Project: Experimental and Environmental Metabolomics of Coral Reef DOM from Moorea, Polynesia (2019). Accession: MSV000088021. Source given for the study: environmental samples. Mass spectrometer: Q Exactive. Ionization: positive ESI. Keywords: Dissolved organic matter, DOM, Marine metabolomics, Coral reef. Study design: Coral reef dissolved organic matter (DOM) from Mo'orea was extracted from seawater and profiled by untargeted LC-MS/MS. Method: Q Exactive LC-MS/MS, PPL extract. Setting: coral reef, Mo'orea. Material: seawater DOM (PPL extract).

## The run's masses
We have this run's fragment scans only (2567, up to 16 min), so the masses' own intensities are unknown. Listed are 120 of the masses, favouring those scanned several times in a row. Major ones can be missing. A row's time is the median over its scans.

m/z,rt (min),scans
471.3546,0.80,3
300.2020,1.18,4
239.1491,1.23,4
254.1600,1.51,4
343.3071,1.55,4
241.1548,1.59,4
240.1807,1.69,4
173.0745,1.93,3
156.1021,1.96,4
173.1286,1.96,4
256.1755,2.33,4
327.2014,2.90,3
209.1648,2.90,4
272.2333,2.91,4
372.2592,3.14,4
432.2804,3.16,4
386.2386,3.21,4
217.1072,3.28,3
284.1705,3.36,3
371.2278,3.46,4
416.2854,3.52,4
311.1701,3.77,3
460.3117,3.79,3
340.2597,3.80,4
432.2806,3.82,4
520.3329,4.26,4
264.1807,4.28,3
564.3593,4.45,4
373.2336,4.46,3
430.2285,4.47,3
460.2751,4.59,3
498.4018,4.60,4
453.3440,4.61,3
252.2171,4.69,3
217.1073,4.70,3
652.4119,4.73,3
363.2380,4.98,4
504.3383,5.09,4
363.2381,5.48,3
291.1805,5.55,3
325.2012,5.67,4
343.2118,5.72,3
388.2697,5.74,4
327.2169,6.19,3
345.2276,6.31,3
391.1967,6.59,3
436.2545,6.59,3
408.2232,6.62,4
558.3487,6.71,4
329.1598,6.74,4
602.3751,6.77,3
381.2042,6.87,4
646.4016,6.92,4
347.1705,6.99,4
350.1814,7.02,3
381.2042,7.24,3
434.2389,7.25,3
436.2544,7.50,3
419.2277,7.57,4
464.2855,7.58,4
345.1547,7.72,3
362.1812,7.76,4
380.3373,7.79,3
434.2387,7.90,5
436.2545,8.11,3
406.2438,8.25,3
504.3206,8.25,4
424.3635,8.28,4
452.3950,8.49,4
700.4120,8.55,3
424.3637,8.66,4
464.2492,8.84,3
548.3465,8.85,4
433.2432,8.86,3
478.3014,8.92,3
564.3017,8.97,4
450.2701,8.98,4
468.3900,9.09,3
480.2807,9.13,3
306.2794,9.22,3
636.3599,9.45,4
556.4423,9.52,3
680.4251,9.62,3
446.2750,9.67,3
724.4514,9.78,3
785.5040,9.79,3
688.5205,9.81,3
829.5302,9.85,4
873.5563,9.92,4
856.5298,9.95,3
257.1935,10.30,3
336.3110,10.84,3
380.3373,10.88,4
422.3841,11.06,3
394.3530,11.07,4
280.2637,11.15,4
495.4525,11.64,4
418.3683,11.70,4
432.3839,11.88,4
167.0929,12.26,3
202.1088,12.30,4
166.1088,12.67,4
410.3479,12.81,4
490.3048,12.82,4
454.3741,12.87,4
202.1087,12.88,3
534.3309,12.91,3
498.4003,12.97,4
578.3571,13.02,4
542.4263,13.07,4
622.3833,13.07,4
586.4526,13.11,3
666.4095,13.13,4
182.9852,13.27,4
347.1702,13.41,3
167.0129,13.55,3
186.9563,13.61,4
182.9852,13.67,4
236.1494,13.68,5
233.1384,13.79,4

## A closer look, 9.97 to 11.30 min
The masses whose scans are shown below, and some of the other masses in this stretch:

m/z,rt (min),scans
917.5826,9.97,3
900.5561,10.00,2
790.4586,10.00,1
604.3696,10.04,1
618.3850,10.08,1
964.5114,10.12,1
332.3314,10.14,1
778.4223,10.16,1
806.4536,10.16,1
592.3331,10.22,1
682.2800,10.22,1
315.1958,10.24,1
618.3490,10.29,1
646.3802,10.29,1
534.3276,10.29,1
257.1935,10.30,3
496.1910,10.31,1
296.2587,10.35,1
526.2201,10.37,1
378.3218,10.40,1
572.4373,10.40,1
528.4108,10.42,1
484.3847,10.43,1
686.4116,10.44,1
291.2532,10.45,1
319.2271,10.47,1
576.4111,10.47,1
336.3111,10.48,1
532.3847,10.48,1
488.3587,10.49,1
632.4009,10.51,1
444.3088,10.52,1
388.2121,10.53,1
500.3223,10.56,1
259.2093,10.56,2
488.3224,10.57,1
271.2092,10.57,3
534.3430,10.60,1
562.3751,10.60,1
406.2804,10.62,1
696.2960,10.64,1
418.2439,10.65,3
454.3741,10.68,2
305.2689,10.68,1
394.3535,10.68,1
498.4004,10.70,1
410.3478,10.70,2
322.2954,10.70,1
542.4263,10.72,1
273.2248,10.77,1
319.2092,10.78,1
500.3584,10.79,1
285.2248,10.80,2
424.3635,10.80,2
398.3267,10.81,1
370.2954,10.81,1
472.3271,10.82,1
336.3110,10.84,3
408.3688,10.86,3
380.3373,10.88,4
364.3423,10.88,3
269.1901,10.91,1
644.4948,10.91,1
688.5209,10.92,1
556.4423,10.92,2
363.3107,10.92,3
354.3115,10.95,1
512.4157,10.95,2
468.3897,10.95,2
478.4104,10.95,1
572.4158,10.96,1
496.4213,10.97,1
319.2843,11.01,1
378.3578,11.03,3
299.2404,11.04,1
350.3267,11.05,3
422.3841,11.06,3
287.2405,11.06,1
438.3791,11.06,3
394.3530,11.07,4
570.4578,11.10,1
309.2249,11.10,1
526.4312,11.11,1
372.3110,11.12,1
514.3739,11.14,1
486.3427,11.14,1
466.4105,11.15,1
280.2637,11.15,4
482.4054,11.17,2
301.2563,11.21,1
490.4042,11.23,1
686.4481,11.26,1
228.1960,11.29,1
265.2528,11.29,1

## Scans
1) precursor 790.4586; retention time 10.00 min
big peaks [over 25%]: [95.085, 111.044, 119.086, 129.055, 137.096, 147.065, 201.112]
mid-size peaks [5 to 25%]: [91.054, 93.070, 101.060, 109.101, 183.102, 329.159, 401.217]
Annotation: Best ion formula, uncertain: C39H68NO15+. Estimated probability 0.54.
Peaks:
401.217 C20H33O8+
329.159 C16H25O7+
201.112 C10H17O4+
183.102 C10H15O3+
147.065 C6H11O4+
137.096 C9H13O+
129.055 C6H9O3+
119.086 C9H11+
111.044 C6H7O2+
109.101 C8H13+
101.060 C5H9O2+
95.085 C7H11+
93.070 C7H9+
91.054 C7H7+

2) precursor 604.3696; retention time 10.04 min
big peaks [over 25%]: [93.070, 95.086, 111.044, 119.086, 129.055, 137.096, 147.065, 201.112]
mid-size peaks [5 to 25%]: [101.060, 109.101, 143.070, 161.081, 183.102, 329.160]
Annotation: Ion C30H54NO11+, likely [M+NH4]+ of C30H50O11; structure open. Estimated probability 0.98.
Peaks:
329.160 C16H25O7+
201.112 C10H17O4+
183.102 C10H15O3+
161.081 C7H13O4+
147.065 C6H11O4+
143.070 C7H11O3+
137.096 C9H13O+
129.055 C6H9O3+
119.086 C9H11+
111.044 C6H7O2+
109.101 C8H13+
101.060 C5H9O2+
95.086 C7H11+
93.070 C7H9+

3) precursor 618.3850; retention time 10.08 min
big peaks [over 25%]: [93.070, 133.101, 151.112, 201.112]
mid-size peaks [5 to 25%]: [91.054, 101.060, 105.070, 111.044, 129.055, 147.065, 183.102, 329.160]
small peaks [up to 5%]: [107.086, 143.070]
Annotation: Ion C31H56NO11+, likely [M+NH4]+ of C31H52O11; structure open. Estimated probability 0.90.
Peaks:
329.160 C16H25O7+
201.112 C10H17O4+
183.102 C10H15O3+
151.112 C10H15O+
147.065 C6H11O4+
143.070 C7H11O3+
129.055 C6H9O3+
111.044 C6H7O2+
107.086 C8H11+
105.070 C8H9+
101.060 C5H9O2+
93.070 C7H9+
91.054 C7H7+

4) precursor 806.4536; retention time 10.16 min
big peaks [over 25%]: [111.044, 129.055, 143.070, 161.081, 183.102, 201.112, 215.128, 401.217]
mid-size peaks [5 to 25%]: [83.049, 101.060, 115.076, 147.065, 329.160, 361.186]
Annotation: Ion C39H68NO16+, likely [M+NH4]+ of C39H64O16; structure open. Estimated probability 0.93.
Peaks:
401.217 C20H33O8+
361.186 C17H29O8+
329.160 C16H25O7+
215.128 C11H19O4+
201.112 C10H17O4+
183.102 C10H15O3+
161.081 C7H13O4+
147.065 C6H11O4+
143.070 C7H11O3+
129.055 C6H9O3+
115.076 C6H11O2+
111.044 C6H7O2+
101.060 C5H9O2+
83.049 C5H7O+

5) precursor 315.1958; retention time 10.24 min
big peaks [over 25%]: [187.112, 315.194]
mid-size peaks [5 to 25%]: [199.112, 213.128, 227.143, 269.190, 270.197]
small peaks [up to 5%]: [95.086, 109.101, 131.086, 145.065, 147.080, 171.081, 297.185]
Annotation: C20H26O3, [M+H]+: 1,4a-dimethyl-9-oxo-7-propan-2-yl-3,4,10,10a-tetrahydro-2H-phenanthrene-1-carboxylic acid or an isomer (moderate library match). CC(C)c1ccc2c(c1)C(=O)CC1C(C)(C(=O)O)CCCC21C. Compound class: Lipids and lipid-like molecules / Prenol lipids.
Peaks:
315.194 precursor
269.190 C19H25O+
227.143 C16H19O+
213.128 C15H17O+
199.112 C14H15O+
187.112 C13H15O+
171.081 C12H11O+
147.080 C10H11O+
145.065 C10H9O+
131.086 C10H11+

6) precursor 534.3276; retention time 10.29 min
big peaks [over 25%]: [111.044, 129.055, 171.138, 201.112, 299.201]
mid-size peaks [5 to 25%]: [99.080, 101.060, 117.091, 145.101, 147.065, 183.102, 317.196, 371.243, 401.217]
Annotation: Ion C26H48NO10+, likely [M+NH4]+ of C26H44O10; structure open. Estimated probability 0.98. Class: Carboxylic acids and derivatives.
Peaks:
401.217 C20H33O8+
371.243 C20H35O6+
317.196 C16H29O6+
201.112 C10H17O4+
183.102 C10H15O3+
171.138 C10H19O2+
147.065 C6H11O4+
145.101 C11H13+
129.055 C6H9O3+
117.091 C6H13O2+
111.044 C6H7O2+
101.060 C5H9O2+
99.080 C6H11O+

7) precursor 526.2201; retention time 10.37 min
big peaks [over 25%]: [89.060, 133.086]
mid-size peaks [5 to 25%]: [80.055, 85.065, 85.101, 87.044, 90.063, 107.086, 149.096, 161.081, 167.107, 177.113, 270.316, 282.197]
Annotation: By mass alone: 167.107 C10H15O2+, 161.081 C7H13O4+, 149.096 C10H13O+, 107.086 C8H11+, 89.060 C4H9O2+, 87.044 C4H7O2+, 85.101 C6H13+, 85.065 C5H9O+. Often a marker: 89.060 (polyethylene glycol unit); isomers are possible. No formula scored well. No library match.

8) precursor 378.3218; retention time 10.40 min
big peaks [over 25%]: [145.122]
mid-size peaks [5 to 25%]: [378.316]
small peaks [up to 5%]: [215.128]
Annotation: Ion C20H44NO5+, likely [M+NH4]+ of C20H40O5; structure open. This scan alone may not settle the call. Estimated probability 0.83.
Structure candidates, most likely first:
1,6,11,16,21-pentaoxacyclopentacosane, C1CCOCCCCOCCCCOCCCCOCCCCOC1 as [M+NH4]+: 0.48
4-[4-[4-[4-(4-aminobutoxy)butoxy]butoxy]butoxy]butan-1-ol, NCCCCOCCCCOCCCCOCCCCOCCCCO as [M+H]+: 0.04
none of these: 0.48
Peaks:
145.122 C8H17O2+

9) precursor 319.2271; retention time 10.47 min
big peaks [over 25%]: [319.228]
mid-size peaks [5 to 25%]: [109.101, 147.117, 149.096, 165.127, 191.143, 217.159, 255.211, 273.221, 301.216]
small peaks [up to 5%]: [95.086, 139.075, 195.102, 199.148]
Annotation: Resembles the [M+H-H2O]+ spectrum of 7-hydroxy-1,4a-dimethyl-9-oxo-7-propan-2-yl-2,3,4,4b,5,6,10,10a-octahydrophenanthrene-1-carboxylic acid (CC(C)C1(O)C=C2C(=O)CC3C(C)(C(=O)O)CCCC3(C)C2CC1, m/z 317.2111); the precursor differs by +H2. That gives C20H31O3+. Probably two more hydrogens (a reduced form); the site is not known. Treat the relationship as a lead only.
Peaks:
319.228 precursor
301.216 C20H29O2+
273.221 C19H29O+
255.211 C19H27+
217.159 C15H21O+
199.148 C15H19+
191.143 C13H19O+
165.127 C11H17O+
149.096 C10H13O+
147.117 C11H15+
139.075 C8H11O2+
109.101 C8H13+
95.086 C7H11+

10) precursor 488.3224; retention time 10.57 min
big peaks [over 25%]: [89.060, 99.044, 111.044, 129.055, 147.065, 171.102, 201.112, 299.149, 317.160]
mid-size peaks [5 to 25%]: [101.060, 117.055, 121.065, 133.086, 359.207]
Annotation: Best ion formula, uncertain: C25H46NO8+. Estimated probability 0.81.
Peaks:
359.207 C18H31O7+
317.160 C15H25O7+
299.149 C15H23O6+
201.112 C10H17O4+
171.102 C9H15O3+
147.065 C6H11O4+
129.055 C6H9O3+
121.065 C8H9O+
117.055 C5H9O3+
111.044 C6H7O2+
101.060 C5H9O2+
99.044 C5H7O2+
89.060 C4H9O2+

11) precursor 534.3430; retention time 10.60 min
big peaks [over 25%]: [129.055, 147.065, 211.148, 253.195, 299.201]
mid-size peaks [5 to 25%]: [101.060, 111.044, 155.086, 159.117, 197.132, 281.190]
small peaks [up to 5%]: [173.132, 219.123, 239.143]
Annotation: Best ion formula, uncertain: C30H48NO7+. Estimated probability 0.81.
Peaks:
299.201 C20H27O2+
281.190 C20H25O+
253.195 C19H25+
211.148 C16H19+
197.132 C15H17+
159.117 C12H15+
155.086 C12H11+
147.065 C6H11O4+
129.055 C6H9O3+
111.044 C6H7O2+
101.060 C5H9O2+

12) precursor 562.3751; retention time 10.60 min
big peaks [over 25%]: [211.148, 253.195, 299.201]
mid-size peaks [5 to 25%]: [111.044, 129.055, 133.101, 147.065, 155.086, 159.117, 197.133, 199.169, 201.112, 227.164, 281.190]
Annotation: Ranked ion formulas (unconfirmed): C32H52NO7+ 0.58. Under C32H52NO7+: fragment formulas: 299.201 C20H27O2+, 281.190 C20H25O+, 253.195 C19H25+, 227.164 C13H23O3+, 211.148 C16H19+, 201.112 C10H17O4+, 199.169 C12H23O2+, 197.133 C15H17+, 159.117 C12H15+, 155.086 C12H11+, 147.065 C6H11O4+, 129.055 C6H9O3+, 111.044 C6H7O2+. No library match.

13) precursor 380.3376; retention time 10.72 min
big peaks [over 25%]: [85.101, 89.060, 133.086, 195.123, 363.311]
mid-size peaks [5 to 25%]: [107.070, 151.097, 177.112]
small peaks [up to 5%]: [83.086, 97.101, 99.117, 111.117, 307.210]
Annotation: Likely 3,6,9,12-Tetraoxatetracosan-1-ol, CCCCCCCCCCCCOCCOCCOCCOCCO or a close isomer (C20H42O5, [M+NH4]+). Estimated probability 0.83. Class: Organooxygen compounds.
Peaks:
363.311 C20H43O5+
195.123 C8H19O5+
151.097 C6H15O4+
107.070 C4H11O3+
97.101 C7H13+
85.101 C6H13+

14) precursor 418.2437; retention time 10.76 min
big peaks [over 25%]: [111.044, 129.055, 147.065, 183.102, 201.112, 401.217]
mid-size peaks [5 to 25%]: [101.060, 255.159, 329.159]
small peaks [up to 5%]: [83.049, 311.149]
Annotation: C20H32O8, [M+NH4]+: (AA-BD)2 cylic or an isomer (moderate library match). O=C1CCCCC(=O)OCCCCOC(=O)CCCCC(=O)OCCCCO1.
Peaks:
401.217 C20H33O8+
255.159 C14H23O4+
201.112 C10H17O4+
183.102 C10H15O3+
147.065 C6H11O4+
129.055 C6H9O3+
111.044 C6H7O2+
101.060 C5H9O2+
83.049 C5H7O+

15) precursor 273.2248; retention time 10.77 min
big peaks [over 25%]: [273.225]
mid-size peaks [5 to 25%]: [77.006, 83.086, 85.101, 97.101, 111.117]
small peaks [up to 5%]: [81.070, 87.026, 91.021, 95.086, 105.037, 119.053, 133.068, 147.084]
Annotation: Ion C16H33OS+, likely [M+H]+ of C16H32OS; structure open. Estimated probability 0.90.
Peaks:
273.225 precursor
147.084 C7H15OS+
133.068 C6H13OS+
119.053 C5H11OS+
111.117 C8H15+
105.037 C4H9OS+
97.101 C7H13+
95.086 C7H11+
91.021 C3H7OS+
87.026 C4H7S+
85.101 C6H13+
83.086 C6H11+
81.070 C6H9+
77.006 C2H5OS+

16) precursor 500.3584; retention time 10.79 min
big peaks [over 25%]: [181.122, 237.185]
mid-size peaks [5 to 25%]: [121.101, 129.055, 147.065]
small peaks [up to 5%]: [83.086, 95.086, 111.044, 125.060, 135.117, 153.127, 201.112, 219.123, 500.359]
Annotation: Best ion formula, uncertain: C27H50NO7+. Estimated probability 0.71.
Peaks:
500.359 precursor
237.185 C15H25O2+
181.122 C11H17O2+
147.065 C6H11O4+
135.117 C10H15+
129.055 C6H9O3+
121.101 C9H13+
111.044 C6H7O2+
83.086 C6H11+

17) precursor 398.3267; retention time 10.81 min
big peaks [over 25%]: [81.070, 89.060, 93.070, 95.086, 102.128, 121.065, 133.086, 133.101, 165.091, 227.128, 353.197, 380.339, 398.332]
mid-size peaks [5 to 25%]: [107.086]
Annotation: Composition C23H44NO4+; not identified further. Estimated probability 0.97.
Peaks:
227.128 C12H19O4+
165.091 C10H13O2+
121.065 C8H9O+
107.086 C8H11+
95.086 C7H11+
93.070 C7H9+
81.070 C6H9+

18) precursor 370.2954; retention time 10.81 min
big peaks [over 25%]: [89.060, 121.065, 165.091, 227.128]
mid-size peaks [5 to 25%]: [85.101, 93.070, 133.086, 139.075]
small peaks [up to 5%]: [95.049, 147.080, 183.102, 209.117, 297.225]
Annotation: Ion C21H40NO4+, likely [M+NH4]+ of C21H36O4; structure open. Estimated probability 0.99. Class: Phenol ethers.
Structure candidates for C21H36O4 [M+NH4]+, most likely first:
CCCCCCC(C)(C)c1ccc(OCCOCCOCCO)cc1: 0.29
none of these: 0.71
Peaks:
227.128 C12H19O4+
165.091 C10H13O2+
147.080 C10H11O+
139.075 C8H11O2+
121.065 C8H9O+
93.070 C7H9+
85.101 C6H13+

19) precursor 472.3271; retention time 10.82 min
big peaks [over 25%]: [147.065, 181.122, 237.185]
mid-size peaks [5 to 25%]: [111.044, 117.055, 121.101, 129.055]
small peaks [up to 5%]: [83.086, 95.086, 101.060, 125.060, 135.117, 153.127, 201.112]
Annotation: Composition C25H46NO7+; not identified further. Estimated probability 0.93.
Peaks:
237.185 C15H25O2+
181.122 C11H17O2+
147.065 C6H11O4+
135.117 C10H15+
129.055 C6H9O3+
121.101 C9H13+
117.055 C5H9O3+
111.044 C6H7O2+
83.086 C6H11+

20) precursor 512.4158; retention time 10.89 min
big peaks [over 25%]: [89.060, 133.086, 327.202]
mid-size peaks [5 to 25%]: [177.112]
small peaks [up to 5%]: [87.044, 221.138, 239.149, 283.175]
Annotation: Ion C26H58NO8+, likely [M+NH4]+ of C26H54O8; structure open. Estimated probability 0.96. Class: Organooxygen compounds.
Peaks:
327.202 C14H31O8+
283.175 C12H27O7+
239.149 C10H23O6+
177.112 C8H17O4+
89.060 C4H9O2+

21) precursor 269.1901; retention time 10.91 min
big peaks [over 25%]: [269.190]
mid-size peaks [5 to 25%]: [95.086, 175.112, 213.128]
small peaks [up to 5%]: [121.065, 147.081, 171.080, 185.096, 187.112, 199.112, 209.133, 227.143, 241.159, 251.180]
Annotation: Composition C19H25O+; not identified further. Estimated probability 1.00.
Peaks:
269.190 precursor
251.180 C19H23+
241.159 C17H21O+
227.143 C16H19O+
213.128 C15H17O+
209.133 C16H17+
199.112 C14H15O+
187.112 C13H15O+
185.096 C13H13O+
175.112 C12H15O+
171.080 C12H11O+
147.081 C10H11O+
121.065 C8H9O+
95.086 C7H11+

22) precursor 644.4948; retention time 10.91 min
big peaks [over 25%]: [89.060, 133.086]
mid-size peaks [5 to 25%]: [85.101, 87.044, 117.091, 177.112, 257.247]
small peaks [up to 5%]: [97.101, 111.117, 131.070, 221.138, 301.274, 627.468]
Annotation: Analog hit: Polidocanol | CCCCCCCCCCCCOCCOCCOCCOCCOCCOCCOCCOCCOCCO | [M+NH4]+ | delta +44.0262 | +C2H4O. So [M+NH4]+ of C32H66O11. The link is tentative.
Peaks:
627.468 C32H67O11+
301.274 C18H37O3+
257.247 C16H33O2+
221.138 C10H21O5+
177.112 C8H17O4+
131.070 C6H11O3+
117.091 C6H13O2+
111.117 C8H15+
97.101 C7H13+
89.060 C4H9O2+
87.044 C4H7O2+
85.101 C6H13+

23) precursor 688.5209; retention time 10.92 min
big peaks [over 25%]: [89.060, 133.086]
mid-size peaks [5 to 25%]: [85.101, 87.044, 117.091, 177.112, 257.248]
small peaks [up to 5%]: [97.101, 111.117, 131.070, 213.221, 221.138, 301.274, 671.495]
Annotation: Level 3: related to the [M+NH4]+ ion of Polidocanol, CCCCCCCCCCCCOCCOCCOCCOCCOCCOCCOCCOCCOCCO, with +C4H8O2 (+88.0524 Da). Ion C34H74NO12+, neutral C34H70O12. The formula is firmer than the structure.
Peaks:
671.495 C34H71O12+
301.274 C18H37O3+
257.248 C16H33O2+
221.138 C10H21O5+
213.221 C14H29O+
177.112 C8H17O4+
131.070 C6H11O3+
117.091 C6H13O2+
111.117 C8H15+
97.101 C7H13+
89.060 C4H9O2+
87.044 C4H7O2+
85.101 C6H13+

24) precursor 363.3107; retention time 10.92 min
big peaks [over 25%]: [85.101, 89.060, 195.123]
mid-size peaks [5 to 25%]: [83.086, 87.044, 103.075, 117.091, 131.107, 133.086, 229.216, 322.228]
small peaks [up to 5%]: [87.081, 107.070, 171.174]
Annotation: This mass peaks at the same time as that of scan 13, and together they fit one molecule, C20H42O5, as [M+NH4]+ there and [M+H]+ here. The ion is then C20H43O5+.
Peaks:
229.216 C14H29O2+
195.123 C8H19O5+
171.174 C11H23O+
131.107 C7H15O2+
117.091 C6H13O2+
107.070 C4H11O3+
103.075 C5H11O2+
87.081 C5H11O+
87.044 C4H7O2+
85.101 C6H13+
83.086 C6H11+

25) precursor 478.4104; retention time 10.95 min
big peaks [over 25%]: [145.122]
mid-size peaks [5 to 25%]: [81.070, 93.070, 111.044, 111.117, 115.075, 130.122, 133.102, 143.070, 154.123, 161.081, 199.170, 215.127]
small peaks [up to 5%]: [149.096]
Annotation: Composition C26H56NO6+; not identified further. Another ion of the same compound would help confirm this. Estimated probability 0.95.
Peaks:
215.127 C11H19O4+
199.170 C12H23O2+
161.081 C7H13O4+
154.123 C9H16NO+
149.096 C10H13O+
145.122 C8H17O2+
143.070 C7H11O3+
130.122 C7H16NO+
115.075 C6H11O2+
111.117 C8H15+
111.044 C6H7O2+
93.070 C7H9+
81.070 C6H9+

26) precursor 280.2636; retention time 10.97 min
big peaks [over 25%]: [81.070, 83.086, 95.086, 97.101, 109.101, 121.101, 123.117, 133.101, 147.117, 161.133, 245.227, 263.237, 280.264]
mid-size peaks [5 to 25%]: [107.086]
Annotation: Composition C18H34NO+; not identified further. Estimated probability 0.99. Class: Fatty Acyls.
Peaks:
280.264 precursor
263.237 C18H31O+
245.227 C18H29+
147.117 C11H15+
123.117 C9H15+
121.101 C9H13+
109.101 C8H13+
107.086 C8H11+
97.101 C7H13+
95.086 C7H11+
83.086 C6H11+
81.070 C6H9+

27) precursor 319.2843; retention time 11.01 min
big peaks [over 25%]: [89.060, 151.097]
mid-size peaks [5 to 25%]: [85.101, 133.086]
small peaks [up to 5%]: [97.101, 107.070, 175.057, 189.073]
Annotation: Level 3: C18H38O4 | [M+H]+ | Triethylene Glycol Monododecyl Ether or isomer | CCCCCCCCCCCCOCCOCCOCCO Chain isomers are possible.
Peaks:
151.097 C6H15O4+
107.070 C4H11O3+
97.101 C7H13+
85.101 C6H13+

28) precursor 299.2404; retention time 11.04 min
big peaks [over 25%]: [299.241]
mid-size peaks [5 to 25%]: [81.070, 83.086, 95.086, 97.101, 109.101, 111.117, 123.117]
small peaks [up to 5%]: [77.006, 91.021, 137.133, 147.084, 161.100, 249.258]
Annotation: Ion C18H35OS+, likely [M+H]+ of C18H34OS; structure open. Estimated probability 0.91.
Peaks:
299.241 precursor
249.258 C18H33+
161.100 C8H17OS+
147.084 C7H15OS+
137.133 C10H17+
123.117 C9H15+
111.117 C8H15+
109.101 C8H13+
97.101 C7H13+
95.086 C7H11+
91.021 C3H7OS+
83.086 C6H11+
81.070 C6H9+
77.006 C2H5OS+

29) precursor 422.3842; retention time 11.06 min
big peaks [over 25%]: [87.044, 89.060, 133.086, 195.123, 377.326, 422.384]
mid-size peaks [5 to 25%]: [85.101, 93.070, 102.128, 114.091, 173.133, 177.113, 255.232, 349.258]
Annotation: Ion C23H52NO5+, likely [M+NH4]+ of C23H48O5; structure open. Estimated probability 0.93.
Structure candidates for C23H48O5 [M+NH4]+, most likely first:
2-[2-[2-(2-pentadecoxyethoxy)ethoxy]ethoxy]ethanol, CCCCCCCCCCCCCCCOCCOCCOCCOCCO: 0.45
CCCCCCCCCCCC(C)CCOCCOCCOCCOCCO (in silico): 0.03
none of these: 0.52
Peaks:
422.384 precursor
377.326 C21H45O5+
195.123 C8H19O5+
173.133 C13H17+
93.070 C7H9+
87.044 C4H7O2+
85.101 C6H13+

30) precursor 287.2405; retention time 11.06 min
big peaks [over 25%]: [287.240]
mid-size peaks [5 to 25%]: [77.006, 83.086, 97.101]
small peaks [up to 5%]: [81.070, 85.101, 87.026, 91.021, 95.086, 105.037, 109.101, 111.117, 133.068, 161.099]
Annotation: Ion C17H35OS+, likely [M+H]+ of C17H34OS; structure open. Estimated probability 0.95.
Peaks:
287.240 precursor
161.099 C8H17OS+
133.068 C6H13OS+
111.117 C8H15+
109.101 C8H13+
105.037 C4H9OS+
97.101 C7H13+
95.086 C7H11+
91.021 C3H7OS+
87.026 C4H7S+
85.101 C6H13+
83.086 C6H11+
81.070 C6H9+
77.006 C2H5OS+

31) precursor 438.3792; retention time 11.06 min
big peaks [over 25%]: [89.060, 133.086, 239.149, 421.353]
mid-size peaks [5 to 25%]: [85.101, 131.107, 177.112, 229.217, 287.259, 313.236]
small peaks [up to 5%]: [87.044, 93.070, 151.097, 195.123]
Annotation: Ion C23H52NO6+, likely [M+NH4]+ of C23H48O6; structure open. Estimated probability 0.97. Class: Organooxygen compounds.
Peaks:
421.353 C23H49O6+
239.149 C10H23O6+
229.217 C14H29O2+
195.123 C8H19O5+
131.107 C7H15O2+
85.101 C6H13+

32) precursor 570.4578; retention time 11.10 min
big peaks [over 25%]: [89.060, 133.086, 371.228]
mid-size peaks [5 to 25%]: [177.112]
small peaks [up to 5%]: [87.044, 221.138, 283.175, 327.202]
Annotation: Ion C29H64NO9+, likely [M+NH4]+ of C29H60O9; structure open. Estimated probability 0.96. Class: Organooxygen compounds.
Structure candidates for C29H60O9 [M+NH4]+, most likely first:
CCCCCCCCCCCC(C)OCCOCCOCCOCCOCCOCCOCCOCCO: 0.26
CCCCCCCCCCCCCOCCOCCOCCOCCOCCOCCOCCOCCO: 0.14
CCCCCCCCCCC(CC)OCCOCCOCCOCCOCCOCCOCCOCCO (in silico): 0.04
CCCCCCC(CCCCCC)OCCOCCOCCOCCOCCOCCOCCOCCO (in silico): 0.03
none of these: 0.53
Peaks:
371.228 C16H35O9+
177.112 C8H17O4+
89.060 C4H9O2+

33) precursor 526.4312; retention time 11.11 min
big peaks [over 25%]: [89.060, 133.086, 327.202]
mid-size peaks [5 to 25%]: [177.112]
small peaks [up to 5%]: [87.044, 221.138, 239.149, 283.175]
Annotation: Ion C27H60NO8+, likely [M+NH4]+ of C27H56O8; structure open. Estimated probability 0.99. Class: Organooxygen compounds.
Structure candidates for C27H56O8 [M+NH4]+, most likely first:
CCCCCCCCCCCCCOCCOCCOCCOCCOCCOCCOCCO: 0.19
CCCCCCCCCCCC(C)OCCOCCOCCOCCOCCOCCOCCO (in silico): 0.10
none of these: 0.71
Peaks:
327.202 C14H31O8+
239.149 C10H23O6+

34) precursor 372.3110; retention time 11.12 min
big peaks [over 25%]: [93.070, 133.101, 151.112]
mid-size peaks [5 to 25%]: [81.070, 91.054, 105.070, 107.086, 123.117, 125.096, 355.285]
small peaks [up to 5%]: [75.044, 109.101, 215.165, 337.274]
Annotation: Ion C21H42NO4+, likely [M+NH4]+ of C21H38O4; structure open. Estimated probability 0.77.
Peaks:
355.285 C21H39O4+
151.112 C10H15O+
125.096 C8H13O+
123.117 C9H15+
107.086 C8H11+
105.070 C8H9+
93.070 C7H9+
91.054 C7H7+
81.070 C6H9+
75.044 C3H7O2+

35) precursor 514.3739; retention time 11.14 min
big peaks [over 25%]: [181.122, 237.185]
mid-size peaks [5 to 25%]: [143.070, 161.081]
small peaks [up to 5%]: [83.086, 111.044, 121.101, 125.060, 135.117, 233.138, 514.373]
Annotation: Best ion formula, uncertain: C28H52NO7+. Estimated probability 0.83.
Peaks:
514.373 precursor
237.185 C15H25O2+
181.122 C11H17O2+
161.081 C7H13O4+
143.070 C7H11O3+
135.117 C10H15+
121.101 C9H13+
83.086 C6H11+

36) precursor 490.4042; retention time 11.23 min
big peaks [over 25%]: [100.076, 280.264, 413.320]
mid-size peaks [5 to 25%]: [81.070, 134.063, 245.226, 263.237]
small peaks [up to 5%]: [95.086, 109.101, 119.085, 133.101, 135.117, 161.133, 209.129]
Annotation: Ranked ion formulas (unconfirmed): C34H52NO+ 0.79; C26H56N3O3S+ 0.12. Under C34H52NO+: fragment formulas: 413.320 C31H41+, 280.264 C18H34NO+, 263.237 C18H31O+, 245.226 C18H29+, 109.101 C8H13+, 100.076 C5H10NO+, 95.086 C7H11+, 81.070 C6H9+. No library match.

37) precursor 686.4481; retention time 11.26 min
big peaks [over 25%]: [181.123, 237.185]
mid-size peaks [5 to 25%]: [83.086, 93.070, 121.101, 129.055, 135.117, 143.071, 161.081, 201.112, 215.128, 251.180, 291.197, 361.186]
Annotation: Ion C36H64NO11+, likely [M+NH4]+ of C36H60O11; structure open. Estimated probability 0.91.
Peaks:
361.186 C17H29O8+
291.197 C18H27O3+
251.180 C19H23+
237.185 C15H25O2+
215.128 C11H19O4+
201.112 C10H17O4+
181.123 C11H17O2+
161.081 C7H13O4+
143.071 C7H11O3+
135.117 C10H15+
129.055 C6H9O3+
121.101 C9H13+
93.070 C7H9+
83.086 C6H11+

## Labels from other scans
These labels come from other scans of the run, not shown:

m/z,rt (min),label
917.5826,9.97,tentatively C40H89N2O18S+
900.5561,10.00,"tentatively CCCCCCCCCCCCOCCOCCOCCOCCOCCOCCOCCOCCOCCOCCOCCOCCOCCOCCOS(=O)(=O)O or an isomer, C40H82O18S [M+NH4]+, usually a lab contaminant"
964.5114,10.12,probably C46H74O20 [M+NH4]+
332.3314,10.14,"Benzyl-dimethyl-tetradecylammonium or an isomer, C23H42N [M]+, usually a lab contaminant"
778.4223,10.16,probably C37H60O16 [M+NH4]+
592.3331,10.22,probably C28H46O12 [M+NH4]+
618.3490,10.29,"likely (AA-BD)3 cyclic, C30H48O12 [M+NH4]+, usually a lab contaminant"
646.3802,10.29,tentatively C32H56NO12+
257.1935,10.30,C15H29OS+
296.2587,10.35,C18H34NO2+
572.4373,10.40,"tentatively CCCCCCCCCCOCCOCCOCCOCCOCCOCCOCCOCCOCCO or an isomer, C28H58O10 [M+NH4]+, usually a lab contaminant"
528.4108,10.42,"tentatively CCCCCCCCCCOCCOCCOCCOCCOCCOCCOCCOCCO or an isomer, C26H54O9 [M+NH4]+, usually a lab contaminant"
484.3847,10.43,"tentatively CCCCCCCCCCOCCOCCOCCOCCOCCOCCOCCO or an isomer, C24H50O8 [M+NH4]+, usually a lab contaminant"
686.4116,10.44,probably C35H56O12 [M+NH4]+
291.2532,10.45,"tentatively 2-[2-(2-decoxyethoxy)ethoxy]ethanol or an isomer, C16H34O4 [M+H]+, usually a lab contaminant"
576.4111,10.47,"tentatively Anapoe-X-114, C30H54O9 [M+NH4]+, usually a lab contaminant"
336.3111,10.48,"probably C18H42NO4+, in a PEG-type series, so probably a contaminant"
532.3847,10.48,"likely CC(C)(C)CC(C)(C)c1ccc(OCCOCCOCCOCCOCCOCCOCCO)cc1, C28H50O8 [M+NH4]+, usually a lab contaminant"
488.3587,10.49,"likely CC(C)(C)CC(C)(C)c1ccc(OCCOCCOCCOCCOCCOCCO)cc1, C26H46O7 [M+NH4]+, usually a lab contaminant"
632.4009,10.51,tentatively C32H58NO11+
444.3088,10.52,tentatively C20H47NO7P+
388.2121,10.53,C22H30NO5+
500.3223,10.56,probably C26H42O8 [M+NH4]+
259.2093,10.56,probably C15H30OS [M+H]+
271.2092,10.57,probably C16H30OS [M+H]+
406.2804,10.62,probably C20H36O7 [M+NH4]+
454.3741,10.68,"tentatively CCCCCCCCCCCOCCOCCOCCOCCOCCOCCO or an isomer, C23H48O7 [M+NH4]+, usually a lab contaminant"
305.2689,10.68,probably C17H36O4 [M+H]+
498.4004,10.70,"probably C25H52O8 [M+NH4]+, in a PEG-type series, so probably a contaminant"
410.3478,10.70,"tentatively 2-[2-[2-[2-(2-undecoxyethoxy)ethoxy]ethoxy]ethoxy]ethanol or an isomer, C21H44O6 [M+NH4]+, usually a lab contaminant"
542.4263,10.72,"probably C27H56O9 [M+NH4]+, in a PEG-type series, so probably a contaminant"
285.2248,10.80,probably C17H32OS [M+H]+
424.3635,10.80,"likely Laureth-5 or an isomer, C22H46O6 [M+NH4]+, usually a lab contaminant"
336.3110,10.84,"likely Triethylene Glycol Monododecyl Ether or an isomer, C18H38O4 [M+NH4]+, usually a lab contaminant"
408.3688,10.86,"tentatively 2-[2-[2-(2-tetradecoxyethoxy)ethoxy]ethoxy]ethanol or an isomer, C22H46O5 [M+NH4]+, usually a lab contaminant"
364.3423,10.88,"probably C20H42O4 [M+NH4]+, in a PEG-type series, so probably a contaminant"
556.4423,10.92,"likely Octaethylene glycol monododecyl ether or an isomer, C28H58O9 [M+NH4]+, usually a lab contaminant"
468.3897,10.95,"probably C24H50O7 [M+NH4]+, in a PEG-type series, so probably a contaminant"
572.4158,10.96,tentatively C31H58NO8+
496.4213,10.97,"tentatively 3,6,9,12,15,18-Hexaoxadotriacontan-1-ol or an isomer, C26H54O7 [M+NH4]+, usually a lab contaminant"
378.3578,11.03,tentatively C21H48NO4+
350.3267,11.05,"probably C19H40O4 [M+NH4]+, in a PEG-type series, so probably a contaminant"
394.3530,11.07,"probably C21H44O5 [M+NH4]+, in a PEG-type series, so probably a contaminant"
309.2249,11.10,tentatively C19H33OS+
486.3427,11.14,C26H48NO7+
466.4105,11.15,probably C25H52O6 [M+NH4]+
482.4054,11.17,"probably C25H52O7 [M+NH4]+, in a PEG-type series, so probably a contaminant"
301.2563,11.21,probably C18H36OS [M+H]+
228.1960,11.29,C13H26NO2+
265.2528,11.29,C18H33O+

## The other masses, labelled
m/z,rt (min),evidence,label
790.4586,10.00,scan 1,tentatively C39H68NO15+
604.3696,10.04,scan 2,probably C30H50O11 [M+NH4]+
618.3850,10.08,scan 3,probably C31H52O11 [M+NH4]+
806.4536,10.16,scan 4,probably C39H64O16 [M+NH4]+
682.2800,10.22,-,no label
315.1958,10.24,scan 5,"tentatively 1,4a-dimethyl-9-oxo-7-propan-2-yl-3,4,10,10a-tetrahydro-2H-phenanthrene-1-carboxylic acid or an isomer, C20H26O3 [M+H]+"
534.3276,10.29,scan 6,probably C26H44O10 [M+NH4]+
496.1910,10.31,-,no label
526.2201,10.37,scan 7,no label
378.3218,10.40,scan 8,probably C20H40O5 [M+NH4]+
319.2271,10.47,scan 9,C20H31O3+
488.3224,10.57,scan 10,tentatively C25H46NO8+
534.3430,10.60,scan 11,tentatively C30H48NO7+
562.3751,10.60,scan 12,no label
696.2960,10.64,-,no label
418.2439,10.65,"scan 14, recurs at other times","tentatively (AA-BD)2 cylic or an isomer, C20H32O8 [M+NH4]+, usually a lab contaminant (perhaps background, or a peak's tail)"
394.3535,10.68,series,"probably a PEG-type polymer or detergent, in a series with steps of C2H4O"
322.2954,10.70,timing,probably [M+NH4]+ of the molecule that gives 305.2689 (C17H36O4)
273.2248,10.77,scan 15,probably C16H32OS [M+H]+
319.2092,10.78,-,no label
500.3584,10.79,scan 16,tentatively C27H50NO7+
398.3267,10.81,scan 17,C23H44NO4+
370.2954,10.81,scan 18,probably C21H36O4 [M+NH4]+
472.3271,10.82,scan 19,C25H46NO7+
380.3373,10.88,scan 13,"likely 3,6,9,12-Tetraoxatetracosan-1-ol or an isomer, C20H42O5 [M+NH4]+, usually a lab contaminant"
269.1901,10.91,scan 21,C19H25O+
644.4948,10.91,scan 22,"probably C32H66O11 [M+NH4]+, in a PEG-type series, so probably a contaminant"
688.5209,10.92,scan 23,"probably C34H70O12 [M+NH4]+, in a PEG-type series, so probably a contaminant"
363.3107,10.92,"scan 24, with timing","probably [M+H]+ of the molecule that gives 380.3373 (likely 3,6,9,12-Tetraoxatetracosan-1-ol or an isomer), usually a lab contaminant"
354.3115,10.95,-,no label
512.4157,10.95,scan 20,"probably C26H54O8 [M+NH4]+, in a PEG-type series, so probably a contaminant"
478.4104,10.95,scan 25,probably C26H56NO6+
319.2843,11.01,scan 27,"tentatively Triethylene Glycol Monododecyl Ether or an isomer, C18H38O4 [M+H]+, usually a lab contaminant"
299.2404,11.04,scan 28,probably C18H34OS [M+H]+
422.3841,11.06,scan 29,probably C23H48O5 [M+NH4]+
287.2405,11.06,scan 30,probably C17H34OS [M+H]+
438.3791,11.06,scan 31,"probably C23H48O6 [M+NH4]+, in a PEG-type series, so probably a contaminant"
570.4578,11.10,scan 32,"probably C29H60O9 [M+NH4]+, in a PEG-type series, so probably a contaminant"
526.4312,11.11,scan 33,"probably C27H56O8 [M+NH4]+, in a PEG-type series, so probably a contaminant"
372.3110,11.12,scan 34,probably C21H38O4 [M+NH4]+
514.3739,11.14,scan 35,tentatively C28H52NO7+
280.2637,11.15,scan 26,C18H34NO+
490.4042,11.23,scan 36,no label
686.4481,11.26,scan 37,probably C36H60O11 [M+NH4]+

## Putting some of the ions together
- At 10.68 min, 2 masses probably come from one molecule, C17H36O4: 305.2689 [M+H]+ and 322.2954 [M+NH4]+.
- At 10.88 min, 2 masses probably come from one molecule, likely 3,6,9,12-Tetraoxatetracosan-1-ol or an isomer (C20H42O5), usually a lab contaminant: 380.3373 [M+NH4]+ and 363.3107 [M+H]+.